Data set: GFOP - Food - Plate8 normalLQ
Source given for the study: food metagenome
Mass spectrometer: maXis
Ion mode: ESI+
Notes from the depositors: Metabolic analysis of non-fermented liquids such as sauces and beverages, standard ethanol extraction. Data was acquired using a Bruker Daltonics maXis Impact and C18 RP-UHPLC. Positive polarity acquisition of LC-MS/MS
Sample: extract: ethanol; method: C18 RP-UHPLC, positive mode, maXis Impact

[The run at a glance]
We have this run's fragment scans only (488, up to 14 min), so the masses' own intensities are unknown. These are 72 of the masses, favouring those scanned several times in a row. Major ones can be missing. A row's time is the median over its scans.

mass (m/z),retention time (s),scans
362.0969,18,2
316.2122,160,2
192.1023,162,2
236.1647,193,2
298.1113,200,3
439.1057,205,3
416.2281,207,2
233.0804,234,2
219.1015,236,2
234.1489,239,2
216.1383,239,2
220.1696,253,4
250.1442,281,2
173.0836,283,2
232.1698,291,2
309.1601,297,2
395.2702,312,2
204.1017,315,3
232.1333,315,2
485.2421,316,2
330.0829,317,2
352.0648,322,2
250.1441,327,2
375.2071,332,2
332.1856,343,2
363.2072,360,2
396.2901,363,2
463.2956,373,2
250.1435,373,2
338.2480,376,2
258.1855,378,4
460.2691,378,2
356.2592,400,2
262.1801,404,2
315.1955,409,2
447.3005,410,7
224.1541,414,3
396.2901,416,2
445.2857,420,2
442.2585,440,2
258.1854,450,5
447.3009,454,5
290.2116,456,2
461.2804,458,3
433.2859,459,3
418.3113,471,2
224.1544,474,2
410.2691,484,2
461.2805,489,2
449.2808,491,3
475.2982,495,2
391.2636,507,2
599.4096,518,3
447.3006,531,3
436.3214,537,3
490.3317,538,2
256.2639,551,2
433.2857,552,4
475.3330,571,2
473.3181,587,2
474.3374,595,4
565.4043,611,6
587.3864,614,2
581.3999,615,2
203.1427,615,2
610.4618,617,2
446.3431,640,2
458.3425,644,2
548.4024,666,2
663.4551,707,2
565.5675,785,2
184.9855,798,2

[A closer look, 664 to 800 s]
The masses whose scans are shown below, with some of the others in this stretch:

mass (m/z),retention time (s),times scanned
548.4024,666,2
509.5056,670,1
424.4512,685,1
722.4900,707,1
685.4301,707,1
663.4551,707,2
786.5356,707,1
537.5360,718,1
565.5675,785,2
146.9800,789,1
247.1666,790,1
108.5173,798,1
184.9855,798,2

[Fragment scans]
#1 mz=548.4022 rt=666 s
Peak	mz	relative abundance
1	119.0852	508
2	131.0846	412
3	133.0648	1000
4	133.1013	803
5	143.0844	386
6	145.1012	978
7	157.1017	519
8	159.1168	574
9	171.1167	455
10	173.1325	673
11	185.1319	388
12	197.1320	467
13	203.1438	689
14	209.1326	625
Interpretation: Fragments with one fitting formula: 173.1325 C13H17+, 171.1167 C13H15+, 159.1168 C12H15+, 157.1017 C12H13+, 145.1012 C11H13+, 133.1013 C10H13+, 119.0852 C9H11+. No confident formula. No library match.

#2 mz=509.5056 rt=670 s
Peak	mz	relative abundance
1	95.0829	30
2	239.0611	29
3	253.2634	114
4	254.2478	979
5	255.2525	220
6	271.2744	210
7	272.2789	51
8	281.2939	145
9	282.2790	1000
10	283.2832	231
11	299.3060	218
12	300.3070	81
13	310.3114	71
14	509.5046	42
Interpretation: [M+H]+ of C32H64N2O2; a weak lead is N-[2-(tetradecanoylamino)ethyl]hexadecanamide, CCCCCCCCCCCCCCCC(=O)NCCNC(=O)CCCCCCCCCCCCC or something close to it. (p = 0.50). Class: Fatty Acyls.
Peaks:
- 253.2634 = C16H33N2+
- 254.2478 = C16H32NO+
- 271.2744 = C16H35N2O+
- 281.2939 = C18H37N2+
- 282.2790 = C18H36NO+
- 299.3060 = C18H39N2O+
- 310.3114 = C20H40NO+ (loss of C12H25NO)
- 509.5046 = precursor

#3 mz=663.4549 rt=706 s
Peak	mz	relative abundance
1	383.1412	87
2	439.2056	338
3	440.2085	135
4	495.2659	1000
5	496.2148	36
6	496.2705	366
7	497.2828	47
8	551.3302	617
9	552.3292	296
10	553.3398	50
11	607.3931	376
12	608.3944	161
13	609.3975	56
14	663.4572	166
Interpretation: Level 2: Tris(2,4-di-tert-butylphenyl)phosphate | C42H63O4P | [M+H]+ | CC(C)(C)c1ccc(OP(=O)(Oc2ccc(C(C)(C)C)cc2C(C)(C)C)Oc2ccc(C(C)(C)C)cc2C(C)(C)C)c(C(C)(C)C)c1 Stereochemistry is not determined. Belongs to Organic acids and derivatives > Organic phosphoric acids and derivatives.
Peaks:
- 383.1412 = C22H24O4P+
- 495.2659 = C30H40O4P+ (loss of C12H24)
- 551.3302 = C34H48O4P+ (loss of C8H16)
- 607.3931 = C38H56O4P+ (loss of C4H8)
- 663.4572 = precursor

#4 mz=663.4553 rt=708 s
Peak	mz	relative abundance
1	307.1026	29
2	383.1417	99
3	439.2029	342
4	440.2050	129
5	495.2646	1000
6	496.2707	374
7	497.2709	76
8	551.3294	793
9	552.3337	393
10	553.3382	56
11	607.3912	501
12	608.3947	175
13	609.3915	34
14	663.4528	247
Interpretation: [M+H]+, C42H63O4P, CC(C)(C)c1ccc(OP(=O)(Oc2ccc(C(C)(C)C)cc2C(C)(C)C)Oc2ccc(C(C)(C)C)cc2C(C)(C)C)c(C(C)(C)C)c1, Tris(2,4-di-tert-butylphenyl)phosphate [level 2]. Compound class: Organic acids and derivatives / Organic phosphoric acids and derivatives.
Peaks:
- 383.1417 = C22H24O4P+
- 439.2029 = C26H32O4P+
- 495.2646 = C30H40O4P+ (loss of C12H24)
- 551.3294 = C34H48O4P+ (loss of C8H16)
- 607.3912 = C38H56O4P+ (loss of C4H8)
- 663.4528 = precursor

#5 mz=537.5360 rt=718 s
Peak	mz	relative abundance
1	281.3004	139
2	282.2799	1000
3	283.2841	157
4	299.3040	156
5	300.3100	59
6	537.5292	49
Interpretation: [M+H]+ of C34H68N2O2; a weak lead is N-[2-(hexadecanoylamino)ethyl]hexadecanamide, CCCCCCCCCCCCCCCC(=O)NCCNC(=O)CCCCCCCCCCCCCCC or something close to it. (p = 0.60). Class: Fatty Acyls. A better scan would help confirm this.
Peaks:
- 282.2799 = C18H36NO+
- 537.5292 = precursor

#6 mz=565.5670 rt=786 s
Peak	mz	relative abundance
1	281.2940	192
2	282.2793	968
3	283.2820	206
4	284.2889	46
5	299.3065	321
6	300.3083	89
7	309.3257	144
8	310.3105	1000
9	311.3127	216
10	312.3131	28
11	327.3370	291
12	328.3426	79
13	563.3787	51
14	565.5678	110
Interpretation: [M+H]+ of C36H72N2O2; a weak lead is N-[2-(hexadecanoylamino)ethyl]octadecanamide, CCCCCCCCCCCCCCCCCC(=O)NCCNC(=O)CCCCCCCCCCCCCCC or something close to it. (p = 0.54). Class: Fatty Acyls.
Peaks:
- 281.2940 = C18H37N2+
- 282.2793 = C18H36NO+
- 299.3065 = C18H39N2O+
- 309.3257 = C20H41N2+
- 310.3105 = C20H40NO+
- 327.3370 = C20H43N2O+
- 565.5678 = precursor

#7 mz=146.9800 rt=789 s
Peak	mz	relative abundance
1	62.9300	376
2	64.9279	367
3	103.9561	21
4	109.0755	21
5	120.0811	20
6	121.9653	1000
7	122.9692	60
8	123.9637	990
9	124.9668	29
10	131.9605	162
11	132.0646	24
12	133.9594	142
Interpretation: Reads as inorganic or metal-containing ion. (p = 0.80)

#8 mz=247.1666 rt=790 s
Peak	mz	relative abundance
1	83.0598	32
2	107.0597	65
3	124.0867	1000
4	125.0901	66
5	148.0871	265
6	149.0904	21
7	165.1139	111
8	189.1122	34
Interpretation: Best ion formula, uncertain: C12H19N6+. (p = 0.74).
Peaks:
- 107.0597 = C6H7N2+ (loss of C6H12N4)
- 124.0867 = C6H10N3+ (loss of C6H9N3)
- 148.0871 = C8H10N3+ (loss of C4H9N3)
- 165.1139 = C8H13N4+ (loss of C4H6N2)

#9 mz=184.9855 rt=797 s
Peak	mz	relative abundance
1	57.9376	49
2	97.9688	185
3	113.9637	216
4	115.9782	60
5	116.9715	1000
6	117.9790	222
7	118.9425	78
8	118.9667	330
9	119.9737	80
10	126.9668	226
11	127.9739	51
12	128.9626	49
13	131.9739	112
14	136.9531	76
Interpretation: Reads as inorganic or metal-containing ion. (p = 0.80)

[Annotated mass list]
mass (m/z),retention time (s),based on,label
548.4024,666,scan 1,unknown
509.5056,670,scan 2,"tentatively N-[2-(tetradecanoylamino)ethyl]hexadecanamide or an isomer, C32H64N2O2 [M+H]+, usually a lab contaminant"
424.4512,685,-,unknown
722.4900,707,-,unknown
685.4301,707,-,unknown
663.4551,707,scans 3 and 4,"putatively Tris(2,4-di-tert-butylphenyl)phosphate, C42H63O4P [M+H]+, usually a lab contaminant"
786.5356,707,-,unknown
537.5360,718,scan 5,"tentatively N-[2-(hexadecanoylamino)ethyl]hexadecanamide or an isomer, C34H68N2O2 [M+H]+, usually a lab contaminant"
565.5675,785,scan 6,"tentatively N-[2-(hexadecanoylamino)ethyl]octadecanamide or an isomer, C36H72N2O2 [M+H]+, usually a lab contaminant"
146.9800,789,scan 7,probably an inorganic or metal-containing ion
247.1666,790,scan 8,tentatively C12H19N6+
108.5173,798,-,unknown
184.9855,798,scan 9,probably an inorganic or metal-containing ion